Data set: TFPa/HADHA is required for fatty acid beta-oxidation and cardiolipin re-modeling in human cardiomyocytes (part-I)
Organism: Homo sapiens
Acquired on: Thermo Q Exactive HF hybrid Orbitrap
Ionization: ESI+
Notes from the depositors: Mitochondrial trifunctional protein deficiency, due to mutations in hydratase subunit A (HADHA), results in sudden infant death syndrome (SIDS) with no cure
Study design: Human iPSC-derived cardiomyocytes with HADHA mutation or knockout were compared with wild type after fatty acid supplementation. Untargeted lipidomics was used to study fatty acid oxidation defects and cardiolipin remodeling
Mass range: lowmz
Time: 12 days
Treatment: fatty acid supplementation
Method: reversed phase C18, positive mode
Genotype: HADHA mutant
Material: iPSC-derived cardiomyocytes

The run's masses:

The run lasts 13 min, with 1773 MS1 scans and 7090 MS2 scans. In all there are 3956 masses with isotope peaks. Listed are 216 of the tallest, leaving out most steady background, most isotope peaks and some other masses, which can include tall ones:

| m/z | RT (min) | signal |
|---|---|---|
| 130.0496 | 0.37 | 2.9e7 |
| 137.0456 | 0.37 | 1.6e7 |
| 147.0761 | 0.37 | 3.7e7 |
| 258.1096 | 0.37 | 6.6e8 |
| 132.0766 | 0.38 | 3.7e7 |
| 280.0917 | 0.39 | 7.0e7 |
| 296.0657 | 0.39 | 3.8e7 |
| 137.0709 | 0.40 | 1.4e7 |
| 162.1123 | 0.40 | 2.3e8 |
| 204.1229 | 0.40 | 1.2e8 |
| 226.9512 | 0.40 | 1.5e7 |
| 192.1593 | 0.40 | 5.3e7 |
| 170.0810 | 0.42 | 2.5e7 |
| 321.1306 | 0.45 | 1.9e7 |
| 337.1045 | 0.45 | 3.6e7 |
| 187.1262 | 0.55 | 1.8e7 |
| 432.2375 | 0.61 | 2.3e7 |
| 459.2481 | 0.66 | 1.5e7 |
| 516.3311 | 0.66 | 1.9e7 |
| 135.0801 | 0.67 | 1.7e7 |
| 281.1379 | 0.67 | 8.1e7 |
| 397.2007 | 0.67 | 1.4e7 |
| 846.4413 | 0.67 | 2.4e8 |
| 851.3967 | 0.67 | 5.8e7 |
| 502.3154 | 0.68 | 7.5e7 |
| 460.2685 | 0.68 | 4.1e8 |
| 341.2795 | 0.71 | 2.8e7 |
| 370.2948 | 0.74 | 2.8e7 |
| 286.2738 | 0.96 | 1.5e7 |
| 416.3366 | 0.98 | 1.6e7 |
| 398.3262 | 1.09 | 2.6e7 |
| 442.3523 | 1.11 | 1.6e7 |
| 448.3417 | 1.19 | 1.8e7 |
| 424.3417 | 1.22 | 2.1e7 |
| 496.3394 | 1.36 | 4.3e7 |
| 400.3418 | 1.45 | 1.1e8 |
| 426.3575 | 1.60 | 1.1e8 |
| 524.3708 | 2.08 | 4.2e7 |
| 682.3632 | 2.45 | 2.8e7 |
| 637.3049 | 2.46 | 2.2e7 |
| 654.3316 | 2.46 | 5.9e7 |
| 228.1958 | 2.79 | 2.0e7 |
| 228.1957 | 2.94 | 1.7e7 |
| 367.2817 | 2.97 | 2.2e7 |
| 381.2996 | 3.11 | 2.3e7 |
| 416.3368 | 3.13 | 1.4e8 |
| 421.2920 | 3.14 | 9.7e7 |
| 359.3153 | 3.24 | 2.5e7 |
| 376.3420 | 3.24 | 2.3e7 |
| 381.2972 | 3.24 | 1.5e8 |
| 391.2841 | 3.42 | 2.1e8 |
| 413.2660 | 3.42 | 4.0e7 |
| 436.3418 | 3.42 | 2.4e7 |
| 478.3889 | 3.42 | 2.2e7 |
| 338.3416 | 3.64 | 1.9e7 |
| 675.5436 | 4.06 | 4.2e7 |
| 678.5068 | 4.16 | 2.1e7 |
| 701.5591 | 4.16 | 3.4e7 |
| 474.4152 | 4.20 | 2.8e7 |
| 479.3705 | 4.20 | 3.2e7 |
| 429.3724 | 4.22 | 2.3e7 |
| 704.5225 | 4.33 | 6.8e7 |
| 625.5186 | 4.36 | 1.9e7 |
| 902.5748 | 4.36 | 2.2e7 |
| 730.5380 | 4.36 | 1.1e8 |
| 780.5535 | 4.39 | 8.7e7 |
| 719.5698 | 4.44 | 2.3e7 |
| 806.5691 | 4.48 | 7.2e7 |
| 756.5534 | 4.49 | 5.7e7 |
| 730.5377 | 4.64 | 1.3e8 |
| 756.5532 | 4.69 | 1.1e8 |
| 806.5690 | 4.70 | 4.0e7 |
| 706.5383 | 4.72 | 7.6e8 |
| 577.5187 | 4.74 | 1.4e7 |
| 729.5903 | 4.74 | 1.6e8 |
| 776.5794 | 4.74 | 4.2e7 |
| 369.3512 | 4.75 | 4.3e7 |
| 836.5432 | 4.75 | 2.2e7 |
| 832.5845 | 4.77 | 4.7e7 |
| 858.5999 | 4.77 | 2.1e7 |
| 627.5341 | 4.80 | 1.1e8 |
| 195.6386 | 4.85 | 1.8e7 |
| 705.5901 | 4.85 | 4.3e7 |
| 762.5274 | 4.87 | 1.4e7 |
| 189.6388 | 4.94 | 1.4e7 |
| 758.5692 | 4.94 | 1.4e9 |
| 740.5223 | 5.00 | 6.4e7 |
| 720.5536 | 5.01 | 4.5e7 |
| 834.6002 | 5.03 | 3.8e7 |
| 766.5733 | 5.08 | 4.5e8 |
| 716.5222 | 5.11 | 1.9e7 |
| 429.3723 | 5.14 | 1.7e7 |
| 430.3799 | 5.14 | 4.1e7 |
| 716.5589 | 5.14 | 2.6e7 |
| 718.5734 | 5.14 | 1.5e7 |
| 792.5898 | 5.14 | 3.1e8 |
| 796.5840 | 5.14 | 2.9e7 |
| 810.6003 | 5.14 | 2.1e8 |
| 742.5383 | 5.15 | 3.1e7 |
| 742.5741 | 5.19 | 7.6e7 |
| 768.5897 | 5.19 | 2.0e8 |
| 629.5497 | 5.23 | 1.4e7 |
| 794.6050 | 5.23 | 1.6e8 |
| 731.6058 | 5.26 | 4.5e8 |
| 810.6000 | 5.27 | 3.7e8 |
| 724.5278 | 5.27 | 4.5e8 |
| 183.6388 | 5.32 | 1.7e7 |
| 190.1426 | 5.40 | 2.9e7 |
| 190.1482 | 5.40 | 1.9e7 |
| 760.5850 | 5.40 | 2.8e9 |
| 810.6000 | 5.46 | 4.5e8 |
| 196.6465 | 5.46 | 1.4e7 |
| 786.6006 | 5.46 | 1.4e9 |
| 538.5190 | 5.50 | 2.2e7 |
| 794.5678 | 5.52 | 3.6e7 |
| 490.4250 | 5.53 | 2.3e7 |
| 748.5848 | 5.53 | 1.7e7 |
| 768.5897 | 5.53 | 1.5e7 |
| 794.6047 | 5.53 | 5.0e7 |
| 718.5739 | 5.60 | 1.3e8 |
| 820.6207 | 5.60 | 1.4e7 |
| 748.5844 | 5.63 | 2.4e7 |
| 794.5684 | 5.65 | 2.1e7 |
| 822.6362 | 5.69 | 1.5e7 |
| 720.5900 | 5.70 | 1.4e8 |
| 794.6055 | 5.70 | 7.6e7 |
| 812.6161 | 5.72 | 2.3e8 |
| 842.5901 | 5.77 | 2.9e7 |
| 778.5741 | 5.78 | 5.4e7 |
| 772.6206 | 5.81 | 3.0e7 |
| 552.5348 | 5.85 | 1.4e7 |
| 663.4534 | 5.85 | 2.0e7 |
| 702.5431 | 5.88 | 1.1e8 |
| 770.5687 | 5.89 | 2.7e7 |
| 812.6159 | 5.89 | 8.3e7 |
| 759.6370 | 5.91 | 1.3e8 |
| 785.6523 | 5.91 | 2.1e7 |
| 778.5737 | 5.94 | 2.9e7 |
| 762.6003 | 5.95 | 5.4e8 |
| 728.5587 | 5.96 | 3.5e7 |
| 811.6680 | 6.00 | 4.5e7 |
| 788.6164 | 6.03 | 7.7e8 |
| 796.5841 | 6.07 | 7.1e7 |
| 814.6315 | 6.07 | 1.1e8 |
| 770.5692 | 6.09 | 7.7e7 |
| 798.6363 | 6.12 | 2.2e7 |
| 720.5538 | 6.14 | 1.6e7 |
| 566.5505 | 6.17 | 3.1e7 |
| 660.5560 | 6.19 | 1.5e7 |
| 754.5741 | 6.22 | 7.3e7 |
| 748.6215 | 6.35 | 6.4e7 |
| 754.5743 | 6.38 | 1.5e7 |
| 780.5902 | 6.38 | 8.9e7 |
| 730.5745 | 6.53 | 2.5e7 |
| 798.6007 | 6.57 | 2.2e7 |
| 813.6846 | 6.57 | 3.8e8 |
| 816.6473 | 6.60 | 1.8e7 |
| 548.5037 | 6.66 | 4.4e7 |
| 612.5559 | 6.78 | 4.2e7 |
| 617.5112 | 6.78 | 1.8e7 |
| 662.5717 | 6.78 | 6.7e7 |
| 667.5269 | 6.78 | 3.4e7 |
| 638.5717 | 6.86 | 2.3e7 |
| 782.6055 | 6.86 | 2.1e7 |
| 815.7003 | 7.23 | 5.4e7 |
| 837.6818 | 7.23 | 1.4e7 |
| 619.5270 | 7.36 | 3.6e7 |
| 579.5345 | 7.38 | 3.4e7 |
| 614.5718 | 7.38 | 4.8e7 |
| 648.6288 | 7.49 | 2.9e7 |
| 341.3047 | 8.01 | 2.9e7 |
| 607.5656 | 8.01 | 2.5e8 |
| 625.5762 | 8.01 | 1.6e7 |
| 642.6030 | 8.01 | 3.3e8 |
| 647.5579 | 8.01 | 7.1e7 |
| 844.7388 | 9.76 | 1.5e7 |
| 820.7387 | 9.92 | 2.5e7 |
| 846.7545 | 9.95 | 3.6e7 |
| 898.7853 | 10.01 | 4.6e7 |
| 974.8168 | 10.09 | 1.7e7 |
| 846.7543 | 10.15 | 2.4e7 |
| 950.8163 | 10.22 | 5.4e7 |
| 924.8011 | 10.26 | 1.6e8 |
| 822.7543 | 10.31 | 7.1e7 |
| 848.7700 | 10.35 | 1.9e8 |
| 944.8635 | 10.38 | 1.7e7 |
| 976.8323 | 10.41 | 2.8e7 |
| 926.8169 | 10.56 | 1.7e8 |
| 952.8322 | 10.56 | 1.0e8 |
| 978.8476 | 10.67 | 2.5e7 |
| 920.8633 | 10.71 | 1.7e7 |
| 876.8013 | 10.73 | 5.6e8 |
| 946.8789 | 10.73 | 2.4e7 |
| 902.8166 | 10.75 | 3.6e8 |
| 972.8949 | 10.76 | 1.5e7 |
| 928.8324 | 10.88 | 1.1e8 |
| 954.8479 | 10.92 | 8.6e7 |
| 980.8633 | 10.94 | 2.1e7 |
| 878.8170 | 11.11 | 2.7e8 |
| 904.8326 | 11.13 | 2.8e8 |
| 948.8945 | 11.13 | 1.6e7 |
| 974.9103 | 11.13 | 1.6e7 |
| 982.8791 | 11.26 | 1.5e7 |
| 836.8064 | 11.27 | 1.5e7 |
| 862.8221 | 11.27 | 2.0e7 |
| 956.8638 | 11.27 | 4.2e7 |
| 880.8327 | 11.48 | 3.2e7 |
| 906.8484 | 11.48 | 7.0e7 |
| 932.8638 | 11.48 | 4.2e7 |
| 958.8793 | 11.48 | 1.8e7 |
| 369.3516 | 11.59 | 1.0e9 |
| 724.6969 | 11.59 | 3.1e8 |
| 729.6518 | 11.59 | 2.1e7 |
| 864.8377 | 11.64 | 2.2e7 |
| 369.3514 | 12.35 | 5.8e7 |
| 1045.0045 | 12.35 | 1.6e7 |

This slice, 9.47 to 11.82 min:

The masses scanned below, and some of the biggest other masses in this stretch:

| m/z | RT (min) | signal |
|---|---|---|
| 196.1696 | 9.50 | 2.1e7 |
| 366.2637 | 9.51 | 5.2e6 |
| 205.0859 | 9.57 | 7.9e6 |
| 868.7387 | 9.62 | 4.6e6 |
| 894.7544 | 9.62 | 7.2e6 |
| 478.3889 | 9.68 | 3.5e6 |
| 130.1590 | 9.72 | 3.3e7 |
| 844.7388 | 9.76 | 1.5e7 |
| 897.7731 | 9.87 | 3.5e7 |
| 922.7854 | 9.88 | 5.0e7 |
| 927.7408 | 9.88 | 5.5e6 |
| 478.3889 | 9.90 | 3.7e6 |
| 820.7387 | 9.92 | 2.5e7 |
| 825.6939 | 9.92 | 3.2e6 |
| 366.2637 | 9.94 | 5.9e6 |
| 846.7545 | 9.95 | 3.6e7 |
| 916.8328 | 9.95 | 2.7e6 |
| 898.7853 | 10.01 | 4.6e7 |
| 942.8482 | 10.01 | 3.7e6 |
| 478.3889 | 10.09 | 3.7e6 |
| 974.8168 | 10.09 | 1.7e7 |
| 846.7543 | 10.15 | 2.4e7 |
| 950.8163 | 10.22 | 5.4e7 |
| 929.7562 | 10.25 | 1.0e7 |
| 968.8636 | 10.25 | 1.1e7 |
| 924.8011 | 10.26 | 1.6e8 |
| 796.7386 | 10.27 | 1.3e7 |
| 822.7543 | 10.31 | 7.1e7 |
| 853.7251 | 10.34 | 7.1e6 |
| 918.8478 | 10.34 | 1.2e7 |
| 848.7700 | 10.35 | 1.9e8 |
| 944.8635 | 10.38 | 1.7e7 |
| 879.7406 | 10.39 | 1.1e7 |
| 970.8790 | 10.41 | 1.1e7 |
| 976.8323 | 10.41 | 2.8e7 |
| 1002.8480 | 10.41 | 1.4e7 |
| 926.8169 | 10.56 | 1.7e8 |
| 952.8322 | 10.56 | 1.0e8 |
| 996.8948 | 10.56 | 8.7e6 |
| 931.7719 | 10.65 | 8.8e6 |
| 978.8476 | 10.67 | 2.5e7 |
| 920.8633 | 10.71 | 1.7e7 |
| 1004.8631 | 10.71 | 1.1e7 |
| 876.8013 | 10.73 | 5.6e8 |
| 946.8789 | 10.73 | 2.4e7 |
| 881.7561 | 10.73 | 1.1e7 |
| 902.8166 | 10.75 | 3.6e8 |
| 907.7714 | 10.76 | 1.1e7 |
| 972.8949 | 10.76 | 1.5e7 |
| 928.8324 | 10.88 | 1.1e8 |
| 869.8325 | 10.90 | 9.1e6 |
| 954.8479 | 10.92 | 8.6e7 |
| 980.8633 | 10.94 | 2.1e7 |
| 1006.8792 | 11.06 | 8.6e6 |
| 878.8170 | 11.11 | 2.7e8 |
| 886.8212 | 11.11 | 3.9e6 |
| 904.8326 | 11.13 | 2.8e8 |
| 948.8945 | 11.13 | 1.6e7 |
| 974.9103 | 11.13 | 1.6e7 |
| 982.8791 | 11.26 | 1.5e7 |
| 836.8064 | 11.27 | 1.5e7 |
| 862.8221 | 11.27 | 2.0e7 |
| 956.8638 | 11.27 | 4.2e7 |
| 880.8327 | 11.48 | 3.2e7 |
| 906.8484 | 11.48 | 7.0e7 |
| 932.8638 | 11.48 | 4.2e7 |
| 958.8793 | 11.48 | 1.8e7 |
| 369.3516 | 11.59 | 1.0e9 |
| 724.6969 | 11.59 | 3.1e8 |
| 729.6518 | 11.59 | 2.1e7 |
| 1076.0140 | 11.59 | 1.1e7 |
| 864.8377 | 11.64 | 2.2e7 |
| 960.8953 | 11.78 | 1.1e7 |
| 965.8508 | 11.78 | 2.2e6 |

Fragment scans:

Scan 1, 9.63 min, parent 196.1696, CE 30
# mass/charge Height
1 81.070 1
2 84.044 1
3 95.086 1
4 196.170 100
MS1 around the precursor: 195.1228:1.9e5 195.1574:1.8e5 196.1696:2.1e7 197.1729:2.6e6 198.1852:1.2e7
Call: Composition C12H22NO+; not identified further.
Peak assignments:
m/z 196.170 C12H22NO+ precursor
m/z 95.086 C7H11+
m/z 84.044 C4H6NO+
m/z 81.070 C6H9+

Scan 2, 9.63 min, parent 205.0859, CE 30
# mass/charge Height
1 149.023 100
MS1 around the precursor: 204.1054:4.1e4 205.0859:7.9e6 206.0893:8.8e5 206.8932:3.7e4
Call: Composition C12H13O3+; not identified further.
Peak assignments:
m/z 149.023 C8H5O3+

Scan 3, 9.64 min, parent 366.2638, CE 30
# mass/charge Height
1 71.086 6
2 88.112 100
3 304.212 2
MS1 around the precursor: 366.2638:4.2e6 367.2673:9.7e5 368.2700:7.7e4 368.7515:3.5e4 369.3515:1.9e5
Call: Composition C21H36NO4+; not identified further.
Peak assignments:
m/z 88.112 C5H14N+
m/z 71.086 C5H11+

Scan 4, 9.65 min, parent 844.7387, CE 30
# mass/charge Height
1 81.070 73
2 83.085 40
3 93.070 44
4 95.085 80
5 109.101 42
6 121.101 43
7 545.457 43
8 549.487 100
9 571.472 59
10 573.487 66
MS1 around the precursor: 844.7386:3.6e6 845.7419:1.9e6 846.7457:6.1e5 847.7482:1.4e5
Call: Level 3: TG 50:4 | C53H94O6 | [M+NH4]+.
Peak assignments:
m/z 573.487 C37H65O4+
m/z 571.472 C37H63O4+
m/z 549.487 C35H65O4+
m/z 545.457 C35H61O4+
m/z 121.101 C9H13+
m/z 109.101 C8H13+
m/z 95.085 C7H11+
m/z 93.070 C7H9+
m/z 83.085 C6H11+
m/z 81.070 C6H9+

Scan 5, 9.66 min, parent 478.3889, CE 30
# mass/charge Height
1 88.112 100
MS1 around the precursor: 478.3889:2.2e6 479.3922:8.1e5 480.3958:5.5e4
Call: Composition C29H52NO4+; not identified further. Class: Steroids and steroid derivatives.
Peak assignments:
m/z 88.112 C5H14N+

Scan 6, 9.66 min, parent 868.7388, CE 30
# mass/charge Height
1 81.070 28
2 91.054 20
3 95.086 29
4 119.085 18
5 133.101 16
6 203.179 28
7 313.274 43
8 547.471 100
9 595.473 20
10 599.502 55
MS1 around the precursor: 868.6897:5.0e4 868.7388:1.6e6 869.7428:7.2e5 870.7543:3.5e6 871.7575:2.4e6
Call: Level 3: TG 52:6 | C55H94O6 | [M+NH4]+. Sum composition; the individual chains are not resolved.
Peak assignments:
m/z 599.502 C39H67O4+
m/z 595.473 C39H63O4+
m/z 547.471 C35H63O4+
m/z 313.274 C19H37O3+
m/z 203.179 C15H23+
m/z 133.101 C10H13+
m/z 119.085 C9H11+
m/z 95.086 C7H11+
m/z 91.054 C7H7+
m/z 81.070 C6H9+

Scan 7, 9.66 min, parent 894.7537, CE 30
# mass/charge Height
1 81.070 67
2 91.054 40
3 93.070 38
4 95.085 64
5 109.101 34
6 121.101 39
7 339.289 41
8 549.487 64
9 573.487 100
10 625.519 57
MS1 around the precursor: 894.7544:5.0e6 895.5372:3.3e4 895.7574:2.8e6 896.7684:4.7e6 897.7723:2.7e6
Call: Lipid: TG 54:7 (C57H96O6, [M+NH4]+). Sum composition; the individual chains are not resolved.
Peak assignments:
m/z 625.519 C41H69O4+
m/z 573.487 C37H65O4+
m/z 549.487 C35H65O4+
m/z 339.289 C21H39O3+
m/z 121.101 C9H13+
m/z 109.101 C8H13+
m/z 95.085 C7H11+
m/z 93.070 C7H9+
m/z 91.054 C7H7+
m/z 81.070 C6H9+

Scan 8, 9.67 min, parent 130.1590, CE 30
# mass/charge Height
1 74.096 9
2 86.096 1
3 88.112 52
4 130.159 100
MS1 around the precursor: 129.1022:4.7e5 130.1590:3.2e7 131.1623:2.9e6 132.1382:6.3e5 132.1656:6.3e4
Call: Composition C8H20N+; not identified further. Class: Organonitrogen compounds.
Peak assignments:
m/z 130.159 C8H20N+ precursor
m/z 88.112 C5H14N+
m/z 74.096 C4H12N+

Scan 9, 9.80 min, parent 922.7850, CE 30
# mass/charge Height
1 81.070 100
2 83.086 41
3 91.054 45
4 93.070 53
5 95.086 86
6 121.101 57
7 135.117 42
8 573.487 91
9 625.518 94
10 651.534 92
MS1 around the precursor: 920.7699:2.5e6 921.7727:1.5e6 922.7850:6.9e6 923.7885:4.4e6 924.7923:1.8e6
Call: [M+NH4]+ of TG 56:7, C59H100O6 (rule-based lipid annotation).
Peak assignments:
m/z 651.534 C43H71O4+
m/z 625.518 C41H69O4+
m/z 573.487 C37H65O4+
m/z 135.117 C10H15+
m/z 121.101 C9H13+
m/z 95.086 C7H11+
m/z 93.070 C7H9+
m/z 91.054 C7H7+
m/z 83.086 C6H11+
m/z 81.070 C6H9+

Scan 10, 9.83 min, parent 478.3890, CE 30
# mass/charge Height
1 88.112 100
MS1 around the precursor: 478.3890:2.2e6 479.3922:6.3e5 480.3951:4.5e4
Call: Composition C29H52NO4+; not identified further. Class: Steroids and steroid derivatives. This scan alone may not settle the call.
Peak assignments:
m/z 88.112 C5H14N+

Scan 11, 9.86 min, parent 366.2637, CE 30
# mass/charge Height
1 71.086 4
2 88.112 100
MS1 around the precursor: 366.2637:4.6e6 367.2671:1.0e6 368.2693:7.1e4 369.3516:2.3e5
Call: Best ion formula, uncertain: C21H36NO4+.
Peak assignments:
m/z 88.112 C5H14N+
m/z 71.086 C5H11+

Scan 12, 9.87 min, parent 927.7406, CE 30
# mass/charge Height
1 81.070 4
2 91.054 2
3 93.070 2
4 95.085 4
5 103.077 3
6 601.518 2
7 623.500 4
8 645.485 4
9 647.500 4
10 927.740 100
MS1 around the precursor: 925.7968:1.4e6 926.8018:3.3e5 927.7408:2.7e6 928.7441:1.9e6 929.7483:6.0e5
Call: Comes out with scan 9, and the two masses fit one molecule, C59H100O6, as [M+NH4]+ there and [M+Na]+ here. That would make the ion C59H100NaO6+.
Peak assignments:
m/z 927.740 C59H100NaO6+ precursor
m/z 647.500 C41H68NaO4+
m/z 645.485 C41H66NaO4+
m/z 623.500 C39H68NaO4+
m/z 95.085 C7H11+
m/z 93.070 C7H9+
m/z 91.054 C7H7+
m/z 81.070 C6H9+

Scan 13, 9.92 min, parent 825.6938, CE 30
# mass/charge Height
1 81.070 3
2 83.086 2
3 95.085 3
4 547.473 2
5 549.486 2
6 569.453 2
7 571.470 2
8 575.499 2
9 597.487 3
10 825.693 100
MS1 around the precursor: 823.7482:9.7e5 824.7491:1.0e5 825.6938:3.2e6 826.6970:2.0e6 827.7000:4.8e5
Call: Best ion formula, uncertain: C51H94NaO6+. Class: Glycerolipids.
Peak assignments:
m/z 825.693 C51H94NaO6+ precursor
m/z 575.499 C35H68NaO4+
m/z 569.453 C35H62NaO4+
m/z 547.473 C35H63O4+
m/z 95.085 C7H11+
m/z 83.086 C6H11+
m/z 81.070 C6H9+

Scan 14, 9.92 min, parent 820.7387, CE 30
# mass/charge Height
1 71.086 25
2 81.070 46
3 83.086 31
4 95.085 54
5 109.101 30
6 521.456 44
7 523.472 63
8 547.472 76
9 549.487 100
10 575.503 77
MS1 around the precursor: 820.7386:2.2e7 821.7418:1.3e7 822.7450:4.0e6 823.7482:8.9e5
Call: Lipid: TG 48:2 (C51H94O6, [M+NH4]+). Only the total of carbons and double bonds is known.
Peak assignments:
m/z 575.503 C37H67O4+
m/z 549.487 C35H65O4+
m/z 547.472 C35H63O4+
m/z 523.472 C33H63O4+
m/z 521.456 C33H61O4+
m/z 109.101 C8H13+
m/z 95.085 C7H11+
m/z 83.086 C6H11+
m/z 81.070 C6H9+
m/z 71.086 C5H11+

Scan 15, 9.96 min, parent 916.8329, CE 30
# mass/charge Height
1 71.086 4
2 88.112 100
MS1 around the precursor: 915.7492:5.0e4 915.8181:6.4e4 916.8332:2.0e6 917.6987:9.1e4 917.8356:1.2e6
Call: Best ion formula, uncertain: C58H110NO6+.

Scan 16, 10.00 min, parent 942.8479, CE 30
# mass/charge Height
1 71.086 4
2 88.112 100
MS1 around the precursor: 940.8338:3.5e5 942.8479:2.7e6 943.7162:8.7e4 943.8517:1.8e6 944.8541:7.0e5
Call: Best ion formula, uncertain: C60H112NO6+.

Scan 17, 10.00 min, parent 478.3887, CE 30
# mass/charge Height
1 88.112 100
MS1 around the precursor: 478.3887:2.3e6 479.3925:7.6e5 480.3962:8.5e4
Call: Composition C29H52NO4+; not identified further. This scan alone may not settle the call.
Peak assignments:
m/z 88.112 C5H14N+

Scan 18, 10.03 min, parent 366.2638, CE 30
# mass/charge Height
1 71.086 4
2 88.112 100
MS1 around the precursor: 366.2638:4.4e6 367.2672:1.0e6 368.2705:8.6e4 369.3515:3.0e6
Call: Best ion formula, uncertain: C21H36NO4+.
Peak assignments:
m/z 88.112 C5H14N+

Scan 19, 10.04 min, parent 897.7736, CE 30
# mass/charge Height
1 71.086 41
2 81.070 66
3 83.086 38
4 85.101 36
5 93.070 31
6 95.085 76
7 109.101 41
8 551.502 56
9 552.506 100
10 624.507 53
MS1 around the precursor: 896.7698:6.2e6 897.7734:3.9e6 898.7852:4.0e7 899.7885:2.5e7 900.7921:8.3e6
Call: Composition C57H102NO6+; not identified further. Class: Glycerolipids. The selected precursor is its M+1 isotope peak.

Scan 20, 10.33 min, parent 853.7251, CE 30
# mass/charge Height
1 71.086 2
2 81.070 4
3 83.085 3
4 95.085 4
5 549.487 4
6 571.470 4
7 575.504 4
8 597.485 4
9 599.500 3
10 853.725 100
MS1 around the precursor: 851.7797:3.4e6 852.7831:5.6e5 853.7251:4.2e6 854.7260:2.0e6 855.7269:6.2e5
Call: Best ion formula, uncertain: C53H98NaO6+.
Peak assignments:
m/z 853.725 C53H98NaO6+ precursor
m/z 599.500 C37H68NaO4+
m/z 597.485 C37H66NaO4+
m/z 575.504 C37H67O4+
m/z 571.470 C35H64NaO4+
m/z 549.487 C35H65O4+
m/z 95.085 C7H11+
m/z 83.085 C6H11+
m/z 81.070 C6H9+
m/z 71.086 C5H11+

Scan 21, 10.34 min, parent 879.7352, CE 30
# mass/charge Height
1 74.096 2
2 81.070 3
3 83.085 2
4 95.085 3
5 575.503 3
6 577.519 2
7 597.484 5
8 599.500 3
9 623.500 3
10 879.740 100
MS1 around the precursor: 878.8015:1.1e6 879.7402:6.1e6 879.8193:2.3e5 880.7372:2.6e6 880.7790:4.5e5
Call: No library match. No formula scored well. By mass alone: 95.085 C7H11+, 83.085 C6H11+, 81.070 C6H9+, 74.096 C4H12N+.

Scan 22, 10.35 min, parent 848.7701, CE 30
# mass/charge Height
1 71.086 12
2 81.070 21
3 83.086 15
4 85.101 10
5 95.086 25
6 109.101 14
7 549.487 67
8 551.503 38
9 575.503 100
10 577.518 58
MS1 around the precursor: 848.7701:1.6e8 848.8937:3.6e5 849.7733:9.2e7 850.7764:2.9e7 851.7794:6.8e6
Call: [M+NH4]+ of TG 50:2, C53H98O6 (rule-based lipid annotation). Only the total of carbons and double bonds is known.
Peak assignments:
m/z 577.518 C37H69O4+
m/z 575.503 C37H67O4+
m/z 551.503 C35H67O4+
m/z 549.487 C35H65O4+
m/z 109.101 C8H13+
m/z 95.086 C7H11+
m/z 85.101 C6H13+
m/z 83.086 C6H11+
m/z 81.070 C6H9+
m/z 71.086 C5H11+

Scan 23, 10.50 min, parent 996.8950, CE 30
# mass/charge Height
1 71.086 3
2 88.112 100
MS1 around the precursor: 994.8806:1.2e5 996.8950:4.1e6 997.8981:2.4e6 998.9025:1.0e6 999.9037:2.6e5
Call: Best ion formula, uncertain: C64H118NO6+.

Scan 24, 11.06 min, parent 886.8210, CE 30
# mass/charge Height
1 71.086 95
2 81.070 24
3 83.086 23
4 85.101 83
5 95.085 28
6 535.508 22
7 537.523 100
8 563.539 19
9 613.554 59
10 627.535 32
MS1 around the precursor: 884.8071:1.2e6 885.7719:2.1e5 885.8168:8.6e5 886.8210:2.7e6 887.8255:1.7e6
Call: Likely formula C57H104O5 ([M+NH4]+, ion C57H108NO5+).
Peak assignments:
m/z 613.554 C41H73O3+
m/z 563.539 C37H71O3+
m/z 537.523 C35H69O3+
m/z 535.508 C35H67O3+
m/z 95.085 C7H11+
m/z 85.101 C6H13+
m/z 83.086 C6H11+
m/z 81.070 C6H9+
m/z 71.086 C5H11+

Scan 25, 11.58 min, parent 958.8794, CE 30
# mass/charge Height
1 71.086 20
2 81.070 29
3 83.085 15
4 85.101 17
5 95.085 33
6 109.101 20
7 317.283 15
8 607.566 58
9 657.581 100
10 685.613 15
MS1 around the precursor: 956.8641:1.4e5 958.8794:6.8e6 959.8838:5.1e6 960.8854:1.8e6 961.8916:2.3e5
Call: triacylglycerol; TG 58:3; C61H112O6; [M+NH4]+. Only the total of carbons and double bonds is known.
Peak assignments:
m/z 685.613 C45H81O4+
m/z 657.581 C43H77O4+
m/z 607.566 C39H75O4+
m/z 317.283 C22H37O+
m/z 109.101 C8H13+
m/z 95.085 C7H11+
m/z 85.101 C6H13+
m/z 83.085 C6H11+
m/z 81.070 C6H9+
m/z 71.086 C5H11+

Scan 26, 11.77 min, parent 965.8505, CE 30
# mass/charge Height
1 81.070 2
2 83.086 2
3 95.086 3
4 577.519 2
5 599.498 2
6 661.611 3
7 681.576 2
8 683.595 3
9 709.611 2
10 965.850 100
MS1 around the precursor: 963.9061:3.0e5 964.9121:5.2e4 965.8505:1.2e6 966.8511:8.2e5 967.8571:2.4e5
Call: Best ion formula, uncertain: C61H114NaO6+.
Peak assignments:
m/z 965.850 C61H114NaO6+ precursor
m/z 709.611 C45H82NaO4+
m/z 683.595 C43H80NaO4+
m/z 577.519 C37H69O4+
m/z 95.086 C7H11+
m/z 83.086 C6H11+
m/z 81.070 C6H9+

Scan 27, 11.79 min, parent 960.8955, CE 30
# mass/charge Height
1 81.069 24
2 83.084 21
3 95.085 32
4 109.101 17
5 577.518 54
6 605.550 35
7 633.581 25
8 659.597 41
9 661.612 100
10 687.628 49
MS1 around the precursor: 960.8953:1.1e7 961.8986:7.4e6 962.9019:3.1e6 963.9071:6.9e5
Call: triacylglycerol; TG 58:2; C61H114O6; [M+NH4]+.
Peak assignments:
m/z 687.628 C45H83O4+
m/z 661.612 C43H81O4+
m/z 659.597 C43H79O4+
m/z 633.581 C41H77O4+
m/z 605.550 C39H73O4+
m/z 577.518 C37H69O4+
m/z 109.101 C8H13+
m/z 95.085 C7H11+
m/z 81.069 C6H9+

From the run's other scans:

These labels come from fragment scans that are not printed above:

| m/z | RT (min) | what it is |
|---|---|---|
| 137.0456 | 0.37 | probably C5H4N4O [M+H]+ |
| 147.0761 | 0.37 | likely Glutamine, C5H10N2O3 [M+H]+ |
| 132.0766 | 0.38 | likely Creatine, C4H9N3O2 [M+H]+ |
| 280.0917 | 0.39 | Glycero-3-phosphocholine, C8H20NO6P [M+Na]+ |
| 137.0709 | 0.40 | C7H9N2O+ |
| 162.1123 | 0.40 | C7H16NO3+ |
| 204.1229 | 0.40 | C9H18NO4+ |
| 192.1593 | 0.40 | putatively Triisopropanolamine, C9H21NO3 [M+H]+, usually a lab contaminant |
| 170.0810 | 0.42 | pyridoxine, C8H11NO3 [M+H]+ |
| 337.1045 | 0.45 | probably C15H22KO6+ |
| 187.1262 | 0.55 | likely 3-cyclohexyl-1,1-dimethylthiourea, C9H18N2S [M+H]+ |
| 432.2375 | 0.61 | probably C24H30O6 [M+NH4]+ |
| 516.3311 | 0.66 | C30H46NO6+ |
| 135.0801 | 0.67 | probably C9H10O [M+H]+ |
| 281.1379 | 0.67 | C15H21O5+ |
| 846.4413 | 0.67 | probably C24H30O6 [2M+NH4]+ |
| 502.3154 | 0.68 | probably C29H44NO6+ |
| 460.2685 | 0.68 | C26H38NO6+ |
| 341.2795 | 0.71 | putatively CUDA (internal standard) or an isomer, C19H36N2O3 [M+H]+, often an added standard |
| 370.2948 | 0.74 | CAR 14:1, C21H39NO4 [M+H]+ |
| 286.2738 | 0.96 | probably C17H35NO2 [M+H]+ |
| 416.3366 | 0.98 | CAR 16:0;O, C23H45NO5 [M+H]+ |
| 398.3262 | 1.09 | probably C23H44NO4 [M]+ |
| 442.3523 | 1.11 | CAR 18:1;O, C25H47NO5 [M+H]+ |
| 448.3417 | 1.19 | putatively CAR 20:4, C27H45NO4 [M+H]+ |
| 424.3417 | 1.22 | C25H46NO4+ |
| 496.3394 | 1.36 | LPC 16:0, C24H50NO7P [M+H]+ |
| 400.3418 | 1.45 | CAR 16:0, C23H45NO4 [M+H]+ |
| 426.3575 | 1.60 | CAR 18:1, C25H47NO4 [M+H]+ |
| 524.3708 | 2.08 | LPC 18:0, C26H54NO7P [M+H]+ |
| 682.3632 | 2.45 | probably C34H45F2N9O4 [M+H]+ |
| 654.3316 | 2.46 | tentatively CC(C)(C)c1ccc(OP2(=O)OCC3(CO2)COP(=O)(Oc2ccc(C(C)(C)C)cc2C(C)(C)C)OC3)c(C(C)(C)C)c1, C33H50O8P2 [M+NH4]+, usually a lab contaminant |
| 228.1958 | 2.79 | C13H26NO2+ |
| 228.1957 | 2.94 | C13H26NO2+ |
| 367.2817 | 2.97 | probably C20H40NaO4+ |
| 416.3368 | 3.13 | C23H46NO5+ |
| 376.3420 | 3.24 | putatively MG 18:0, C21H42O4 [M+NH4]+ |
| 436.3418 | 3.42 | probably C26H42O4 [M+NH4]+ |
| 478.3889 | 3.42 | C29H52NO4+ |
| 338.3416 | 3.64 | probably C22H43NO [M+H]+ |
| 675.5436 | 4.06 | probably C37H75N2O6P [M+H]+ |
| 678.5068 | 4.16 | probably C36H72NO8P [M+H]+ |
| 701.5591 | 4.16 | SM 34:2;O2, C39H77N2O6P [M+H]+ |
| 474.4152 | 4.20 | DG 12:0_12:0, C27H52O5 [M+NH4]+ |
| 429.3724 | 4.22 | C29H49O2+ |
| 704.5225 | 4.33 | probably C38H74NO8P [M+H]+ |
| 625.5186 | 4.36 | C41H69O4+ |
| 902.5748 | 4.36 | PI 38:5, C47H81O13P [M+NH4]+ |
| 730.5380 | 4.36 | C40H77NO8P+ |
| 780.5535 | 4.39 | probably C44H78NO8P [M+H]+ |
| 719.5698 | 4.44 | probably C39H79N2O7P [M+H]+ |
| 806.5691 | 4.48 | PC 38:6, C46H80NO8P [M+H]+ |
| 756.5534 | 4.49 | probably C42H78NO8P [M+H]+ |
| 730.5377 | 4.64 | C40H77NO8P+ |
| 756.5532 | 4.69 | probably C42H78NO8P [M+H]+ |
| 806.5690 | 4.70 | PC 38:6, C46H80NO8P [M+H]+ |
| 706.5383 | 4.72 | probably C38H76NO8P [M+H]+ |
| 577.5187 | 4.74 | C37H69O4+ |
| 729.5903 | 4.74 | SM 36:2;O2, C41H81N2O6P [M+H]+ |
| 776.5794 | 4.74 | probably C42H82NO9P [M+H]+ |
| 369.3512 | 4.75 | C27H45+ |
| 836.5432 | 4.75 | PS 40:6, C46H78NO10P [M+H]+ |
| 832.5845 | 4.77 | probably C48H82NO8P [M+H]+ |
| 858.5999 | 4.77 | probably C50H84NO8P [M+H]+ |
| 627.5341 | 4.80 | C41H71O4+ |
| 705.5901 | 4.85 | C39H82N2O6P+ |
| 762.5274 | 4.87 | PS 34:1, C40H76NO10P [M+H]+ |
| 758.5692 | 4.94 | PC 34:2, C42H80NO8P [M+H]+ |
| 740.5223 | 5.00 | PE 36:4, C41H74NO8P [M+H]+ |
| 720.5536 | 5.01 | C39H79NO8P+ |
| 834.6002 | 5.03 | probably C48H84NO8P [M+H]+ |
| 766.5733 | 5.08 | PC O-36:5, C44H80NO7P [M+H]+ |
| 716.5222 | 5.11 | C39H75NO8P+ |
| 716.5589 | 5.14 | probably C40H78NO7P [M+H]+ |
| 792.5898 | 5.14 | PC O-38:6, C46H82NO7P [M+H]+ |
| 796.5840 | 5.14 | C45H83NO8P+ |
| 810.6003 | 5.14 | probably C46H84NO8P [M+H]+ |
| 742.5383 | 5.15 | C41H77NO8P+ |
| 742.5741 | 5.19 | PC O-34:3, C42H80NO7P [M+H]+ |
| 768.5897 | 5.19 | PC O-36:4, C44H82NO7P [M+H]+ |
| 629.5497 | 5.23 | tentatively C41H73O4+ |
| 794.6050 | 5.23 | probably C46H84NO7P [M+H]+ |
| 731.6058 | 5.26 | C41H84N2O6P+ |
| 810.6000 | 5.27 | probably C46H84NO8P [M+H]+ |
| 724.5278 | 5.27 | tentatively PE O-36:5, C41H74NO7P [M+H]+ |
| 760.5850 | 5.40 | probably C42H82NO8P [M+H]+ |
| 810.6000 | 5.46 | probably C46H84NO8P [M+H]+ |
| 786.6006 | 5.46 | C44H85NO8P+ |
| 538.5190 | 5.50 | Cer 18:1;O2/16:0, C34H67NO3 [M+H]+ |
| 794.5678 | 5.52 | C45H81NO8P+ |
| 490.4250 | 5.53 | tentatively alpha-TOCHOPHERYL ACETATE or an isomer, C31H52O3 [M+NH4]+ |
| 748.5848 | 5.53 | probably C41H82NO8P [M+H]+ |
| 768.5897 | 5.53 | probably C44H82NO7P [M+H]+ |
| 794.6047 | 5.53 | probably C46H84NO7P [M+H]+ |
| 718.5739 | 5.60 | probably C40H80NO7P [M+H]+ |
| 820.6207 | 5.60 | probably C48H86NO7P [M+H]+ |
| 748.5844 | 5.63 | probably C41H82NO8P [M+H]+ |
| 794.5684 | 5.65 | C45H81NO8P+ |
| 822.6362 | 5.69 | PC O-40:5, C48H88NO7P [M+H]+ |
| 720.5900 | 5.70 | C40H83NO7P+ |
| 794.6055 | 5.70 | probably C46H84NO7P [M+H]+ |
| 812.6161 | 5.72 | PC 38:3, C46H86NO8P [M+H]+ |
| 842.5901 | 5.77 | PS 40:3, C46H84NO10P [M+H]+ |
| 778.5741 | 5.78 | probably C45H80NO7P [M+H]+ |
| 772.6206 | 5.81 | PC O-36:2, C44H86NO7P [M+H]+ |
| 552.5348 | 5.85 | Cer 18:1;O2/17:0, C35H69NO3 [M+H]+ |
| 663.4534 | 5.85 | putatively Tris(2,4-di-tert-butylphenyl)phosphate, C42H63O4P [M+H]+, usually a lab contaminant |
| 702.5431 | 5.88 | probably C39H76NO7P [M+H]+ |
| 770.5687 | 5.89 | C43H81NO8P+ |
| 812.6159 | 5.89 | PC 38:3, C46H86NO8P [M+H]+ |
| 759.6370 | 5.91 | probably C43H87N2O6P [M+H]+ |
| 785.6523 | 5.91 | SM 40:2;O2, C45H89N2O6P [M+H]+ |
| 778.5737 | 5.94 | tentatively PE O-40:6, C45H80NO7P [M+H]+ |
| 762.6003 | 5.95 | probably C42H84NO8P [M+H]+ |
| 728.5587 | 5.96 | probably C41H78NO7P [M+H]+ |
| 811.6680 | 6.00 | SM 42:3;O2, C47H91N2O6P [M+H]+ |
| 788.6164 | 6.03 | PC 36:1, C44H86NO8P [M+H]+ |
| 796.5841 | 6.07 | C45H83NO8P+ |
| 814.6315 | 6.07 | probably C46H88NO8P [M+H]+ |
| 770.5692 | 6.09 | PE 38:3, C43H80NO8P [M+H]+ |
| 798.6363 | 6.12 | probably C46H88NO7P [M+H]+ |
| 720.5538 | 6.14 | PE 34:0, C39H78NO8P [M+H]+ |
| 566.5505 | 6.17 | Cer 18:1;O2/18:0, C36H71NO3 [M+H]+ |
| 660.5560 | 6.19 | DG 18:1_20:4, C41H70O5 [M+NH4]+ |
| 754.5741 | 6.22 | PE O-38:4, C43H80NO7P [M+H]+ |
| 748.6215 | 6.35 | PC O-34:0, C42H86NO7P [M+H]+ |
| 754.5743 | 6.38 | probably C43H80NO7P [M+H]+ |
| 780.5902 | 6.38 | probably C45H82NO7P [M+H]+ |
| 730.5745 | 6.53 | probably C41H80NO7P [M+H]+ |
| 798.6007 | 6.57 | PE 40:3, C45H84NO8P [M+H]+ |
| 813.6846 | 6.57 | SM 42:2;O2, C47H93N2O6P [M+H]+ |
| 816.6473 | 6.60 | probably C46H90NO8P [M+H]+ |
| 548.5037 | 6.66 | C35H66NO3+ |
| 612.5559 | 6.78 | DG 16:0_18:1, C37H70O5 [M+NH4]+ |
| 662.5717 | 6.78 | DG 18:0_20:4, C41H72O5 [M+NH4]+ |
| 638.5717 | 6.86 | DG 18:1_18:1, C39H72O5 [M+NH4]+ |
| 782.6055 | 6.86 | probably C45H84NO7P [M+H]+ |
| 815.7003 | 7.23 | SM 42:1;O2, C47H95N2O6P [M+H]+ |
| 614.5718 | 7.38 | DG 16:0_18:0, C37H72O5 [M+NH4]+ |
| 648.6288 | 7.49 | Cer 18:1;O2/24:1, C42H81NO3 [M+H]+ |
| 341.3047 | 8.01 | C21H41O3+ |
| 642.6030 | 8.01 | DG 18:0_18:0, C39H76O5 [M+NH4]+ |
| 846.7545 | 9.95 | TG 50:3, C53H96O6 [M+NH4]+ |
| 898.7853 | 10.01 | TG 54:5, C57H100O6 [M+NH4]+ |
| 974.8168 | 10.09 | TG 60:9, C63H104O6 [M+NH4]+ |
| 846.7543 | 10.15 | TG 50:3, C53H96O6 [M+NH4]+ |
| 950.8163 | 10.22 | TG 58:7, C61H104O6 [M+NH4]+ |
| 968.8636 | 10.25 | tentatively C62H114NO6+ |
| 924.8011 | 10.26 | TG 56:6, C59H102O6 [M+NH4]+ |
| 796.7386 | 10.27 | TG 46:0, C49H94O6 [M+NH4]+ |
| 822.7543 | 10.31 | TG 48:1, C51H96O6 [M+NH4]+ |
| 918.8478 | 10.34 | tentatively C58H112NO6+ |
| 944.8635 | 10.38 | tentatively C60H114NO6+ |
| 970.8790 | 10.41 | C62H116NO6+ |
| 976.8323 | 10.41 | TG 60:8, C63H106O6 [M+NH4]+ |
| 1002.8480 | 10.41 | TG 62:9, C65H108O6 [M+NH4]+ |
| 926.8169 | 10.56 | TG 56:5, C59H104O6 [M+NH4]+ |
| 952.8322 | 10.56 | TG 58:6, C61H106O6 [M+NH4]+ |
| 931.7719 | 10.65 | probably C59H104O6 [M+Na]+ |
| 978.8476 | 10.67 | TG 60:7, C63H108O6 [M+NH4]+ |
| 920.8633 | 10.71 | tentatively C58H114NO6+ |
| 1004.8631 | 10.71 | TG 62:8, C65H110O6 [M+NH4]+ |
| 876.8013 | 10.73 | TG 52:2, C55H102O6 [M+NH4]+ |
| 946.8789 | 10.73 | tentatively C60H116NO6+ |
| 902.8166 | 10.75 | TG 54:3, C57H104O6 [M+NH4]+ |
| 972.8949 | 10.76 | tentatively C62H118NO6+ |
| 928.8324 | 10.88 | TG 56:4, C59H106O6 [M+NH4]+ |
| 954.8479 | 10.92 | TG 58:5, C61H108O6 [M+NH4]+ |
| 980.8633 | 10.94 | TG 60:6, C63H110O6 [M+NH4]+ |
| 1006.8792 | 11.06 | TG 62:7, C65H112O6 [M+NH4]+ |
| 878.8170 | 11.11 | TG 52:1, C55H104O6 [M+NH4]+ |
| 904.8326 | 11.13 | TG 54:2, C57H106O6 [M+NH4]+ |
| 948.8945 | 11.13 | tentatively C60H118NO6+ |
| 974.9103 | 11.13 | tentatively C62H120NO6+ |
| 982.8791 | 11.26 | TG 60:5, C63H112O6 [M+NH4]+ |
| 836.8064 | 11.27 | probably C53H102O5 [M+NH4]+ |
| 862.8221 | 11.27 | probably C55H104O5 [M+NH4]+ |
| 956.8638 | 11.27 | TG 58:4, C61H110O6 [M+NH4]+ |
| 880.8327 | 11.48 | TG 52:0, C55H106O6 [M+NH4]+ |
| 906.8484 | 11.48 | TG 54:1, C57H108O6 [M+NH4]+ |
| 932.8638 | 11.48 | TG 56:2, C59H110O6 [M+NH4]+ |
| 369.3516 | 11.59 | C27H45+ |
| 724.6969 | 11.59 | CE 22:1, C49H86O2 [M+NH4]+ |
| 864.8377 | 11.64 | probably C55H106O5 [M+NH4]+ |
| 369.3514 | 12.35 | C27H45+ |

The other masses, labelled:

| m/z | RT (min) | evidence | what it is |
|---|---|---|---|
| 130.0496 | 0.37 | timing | probably [M+H-NH3]+ of the molecule that gives 147.0761 (likely Glutamine) |
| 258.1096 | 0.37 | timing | probably [M+H]+ of the molecule that gives 280.0917 (Glycero-3-phosphocholine) |
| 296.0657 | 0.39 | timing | probably [M+K]+ of the molecule that gives 280.0917 (Glycero-3-phosphocholine) |
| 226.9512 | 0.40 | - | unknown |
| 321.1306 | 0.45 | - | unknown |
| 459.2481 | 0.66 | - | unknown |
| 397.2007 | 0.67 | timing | probably [M+H-H2O]+ of the molecule that gives 846.4413 (C24H30O6) |
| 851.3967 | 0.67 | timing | probably [2M+Na]+ of the molecule that gives 846.4413 (C24H30O6) |
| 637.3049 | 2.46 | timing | probably [M+H]+ of the molecule that gives 654.3316 (C33H50O8P2), usually a lab contaminant |
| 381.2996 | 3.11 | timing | probably [M+H-H2O]+ of the molecule that gives 416.3368 (C23H42O5) |
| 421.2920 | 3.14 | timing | probably [M+Na]+ of the molecule that gives 416.3368 (C23H42O5) |
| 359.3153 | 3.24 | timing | probably [M+H]+ of the molecule that gives 376.3420 (putatively MG 18:0) |
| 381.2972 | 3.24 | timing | probably [M+Na]+ of the molecule that gives 376.3420 (putatively MG 18:0) |
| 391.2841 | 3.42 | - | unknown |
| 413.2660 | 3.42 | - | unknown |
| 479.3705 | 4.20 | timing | probably [M+Na]+ of the molecule that gives 474.4152 (DG 12:0_12:0) |
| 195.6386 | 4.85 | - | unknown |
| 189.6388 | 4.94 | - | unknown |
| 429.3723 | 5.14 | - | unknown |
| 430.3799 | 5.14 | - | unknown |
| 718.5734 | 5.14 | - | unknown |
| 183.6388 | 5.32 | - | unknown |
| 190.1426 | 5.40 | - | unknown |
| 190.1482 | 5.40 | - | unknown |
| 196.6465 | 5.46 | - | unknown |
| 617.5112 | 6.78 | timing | probably [M+Na]+ of the molecule that gives 612.5559 (DG 16:0_18:1) |
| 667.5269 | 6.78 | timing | probably [M+Na]+ of the molecule that gives 662.5717 (DG 18:0_20:4) |
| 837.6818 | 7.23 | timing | probably [M+Na]+ of the molecule that gives 815.7003 (SM 42:1;O2) |
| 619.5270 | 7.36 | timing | probably [M+Na]+ of the molecule that gives 614.5718 (DG 16:0_18:0) |
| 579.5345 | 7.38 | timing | probably [M+H-H2O]+ of the molecule that gives 614.5718 (DG 16:0_18:0) |
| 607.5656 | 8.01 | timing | probably [M+H-H2O]+ of the molecule that gives 642.6030 (DG 18:0_18:0) |
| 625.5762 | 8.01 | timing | probably [M+H]+ of the molecule that gives 642.6030 (DG 18:0_18:0) |
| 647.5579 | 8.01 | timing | probably [M+Na]+ of the molecule that gives 642.6030 (DG 18:0_18:0) |
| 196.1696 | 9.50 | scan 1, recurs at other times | C12H22NO+ (perhaps background, or a peak's tail) |
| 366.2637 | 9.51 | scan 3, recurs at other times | C21H36NO4+ (perhaps background, or a peak's tail) |
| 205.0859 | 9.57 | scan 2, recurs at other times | C12H13O3+ (perhaps background, or a peak's tail) |
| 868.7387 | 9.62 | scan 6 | TG 52:6, C55H94O6 [M+NH4]+ |
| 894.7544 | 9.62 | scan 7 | TG 54:7, C57H96O6 [M+NH4]+ |
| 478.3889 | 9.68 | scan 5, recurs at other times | C29H52NO4+ (perhaps background, or a peak's tail) |
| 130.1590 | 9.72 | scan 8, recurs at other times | C8H20N+ (perhaps background, or a peak's tail) |
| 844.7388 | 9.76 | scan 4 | TG 50:4, C53H94O6 [M+NH4]+ |
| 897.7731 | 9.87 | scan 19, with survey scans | probably an isotope peak of 896.7700 |
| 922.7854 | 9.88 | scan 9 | TG 56:7, C59H100O6 [M+NH4]+ |
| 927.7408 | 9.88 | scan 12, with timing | probably [M+Na]+ of the molecule that gives 922.7854 (TG 56:7) |
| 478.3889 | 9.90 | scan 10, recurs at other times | probably C29H52NO4+ (perhaps background, or a peak's tail) |
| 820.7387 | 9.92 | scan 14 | TG 48:2, C51H94O6 [M+NH4]+ |
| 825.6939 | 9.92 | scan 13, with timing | probably [M+Na]+ of the molecule that gives 820.7387 (TG 48:2) |
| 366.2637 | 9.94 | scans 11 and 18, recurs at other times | tentatively C21H36NO4+ (perhaps background, or a peak's tail) |
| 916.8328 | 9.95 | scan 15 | tentatively C58H110NO6+ |
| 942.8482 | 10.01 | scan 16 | tentatively C60H112NO6+ |
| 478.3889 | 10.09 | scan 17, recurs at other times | probably C29H52NO4+ (perhaps background, or a peak's tail) |
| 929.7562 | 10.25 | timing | probably [M+Na]+ of the molecule that gives 924.8011 (TG 56:6) |
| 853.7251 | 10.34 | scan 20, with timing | probably [M+Na]+ of the molecule that gives 848.7700 (TG 50:2) |
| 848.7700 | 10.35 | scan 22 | TG 50:2, C53H98O6 [M+NH4]+ |
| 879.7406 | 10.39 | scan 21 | unknown |
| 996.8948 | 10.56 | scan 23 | tentatively C64H118NO6+ |
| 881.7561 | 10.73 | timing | probably [M+Na]+ of the molecule that gives 876.8013 (TG 52:2) |
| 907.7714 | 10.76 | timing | probably [M+Na]+ of the molecule that gives 902.8166 (TG 54:3) |
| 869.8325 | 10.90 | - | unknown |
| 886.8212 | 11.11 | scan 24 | probably C57H104O5 [M+NH4]+ |
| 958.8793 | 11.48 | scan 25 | TG 58:3, C61H112O6 [M+NH4]+ |
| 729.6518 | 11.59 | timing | probably [M+Na]+ of the molecule that gives 724.6969 (CE 22:1) |
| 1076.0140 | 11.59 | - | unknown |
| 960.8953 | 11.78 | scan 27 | TG 58:2, C61H114O6 [M+NH4]+ |
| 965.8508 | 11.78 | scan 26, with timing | probably [M+Na]+ of the molecule that gives 960.8953 (TG 58:2) |
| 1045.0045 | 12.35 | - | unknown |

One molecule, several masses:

- At 0.37 min, 2 masses probably come from one molecule, likely Glutamine (C5H10N2O3): 147.0761 [M+H]+ and 130.0496 [M+H-NH3]+.
- At 0.39 min, 3 masses probably come from one molecule, Glycero-3-phosphocholine (C8H20NO6P): 280.0917 [M+Na]+, 258.1096 [M+H]+ and 296.0657 [M+K]+.
- At 0.67 min, 3 masses probably come from one molecule, C24H30O6: 846.4413 [2M+NH4]+, 397.2007 [M+H-H2O]+ and 851.3967 [2M+Na]+.
- At 2.46 min, 2 masses probably come from one molecule, tentatively CC(C)(C)c1ccc(OP2(=O)OCC3(CO2)COP(=O)(Oc2ccc(C(C)(C)C)cc2C(C)(C)C)OC3)c(C(C)(C)C)c1 (C33H50O8P2), usually a lab contaminant: 654.3316 [M+NH4]+ and 637.3049 [M+H]+.
- At 3.13 min, 3 masses probably come from one molecule, C23H42O5: 416.3368 [M+NH4]+, 421.2920 [M+Na]+ and 381.2996 [M+H-H2O]+.
- At 3.24 min, 3 masses probably come from one molecule, putatively MG 18:0 (C21H42O4): 376.3420 [M+NH4]+, 359.3153 [M+H]+ and 381.2972 [M+Na]+.
- At 4.20 min, 2 masses probably come from one molecule, DG 12:0_12:0 (C27H52O5): 474.4152 [M+NH4]+ and 479.3705 [M+Na]+.
- At 6.78 min, 2 masses probably come from one molecule, DG 18:0_20:4 (C41H72O5): 662.5717 [M+NH4]+ and 667.5269 [M+Na]+.
- At 6.78 min, 2 masses probably come from one molecule, DG 16:0_18:1 (C37H70O5): 612.5559 [M+NH4]+ and 617.5112 [M+Na]+.
- At 7.23 min, 2 masses probably come from one molecule, SM 42:1;O2 (C47H95N2O6P): 815.7003 [M+H]+ and 837.6818 [M+Na]+.
- At 7.38 min, 3 masses probably come from one molecule, DG 16:0_18:0 (C37H72O5): 614.5718 [M+NH4]+, 619.5270 [M+Na]+ and 579.5345 [M+H-H2O]+.
- At 8.01 min, 4 masses probably come from one molecule, DG 18:0_18:0 (C39H76O5): 642.6030 [M+NH4]+, 625.5762 [M+H]+, 647.5579 [M+Na]+ and 607.5656 [M+H-H2O]+.
- At 9.88 min, 2 masses probably come from one molecule, TG 56:7 (C59H100O6): 922.7854 [M+NH4]+ and 927.7408 [M+Na]+.
- At 9.92 min, 2 masses probably come from one molecule, TG 48:2 (C51H94O6): 820.7387 [M+NH4]+ and 825.6939 [M+Na]+.
- At 10.26 min, 2 masses probably come from one molecule, TG 56:6 (C59H102O6): 924.8011 [M+NH4]+ and 929.7562 [M+Na]+.
- At 10.35 min, 2 masses probably come from one molecule, TG 50:2 (C53H98O6): 848.7700 [M+NH4]+ and 853.7251 [M+Na]+.
- At 10.73 min, 2 masses probably come from one molecule, TG 52:2 (C55H102O6): 876.8013 [M+NH4]+ and 881.7561 [M+Na]+.
- At 10.75 min, 2 masses probably come from one molecule, TG 54:3 (C57H104O6): 902.8166 [M+NH4]+ and 907.7714 [M+Na]+.
- At 11.59 min, 2 masses probably come from one molecule, CE 22:1 (C49H86O2): 724.6969 [M+NH4]+ and 729.6518 [M+Na]+.
- At 11.78 min, 2 masses probably come from one molecule, TG 58:2 (C61H114O6): 960.8953 [M+NH4]+ and 965.8508 [M+Na]+.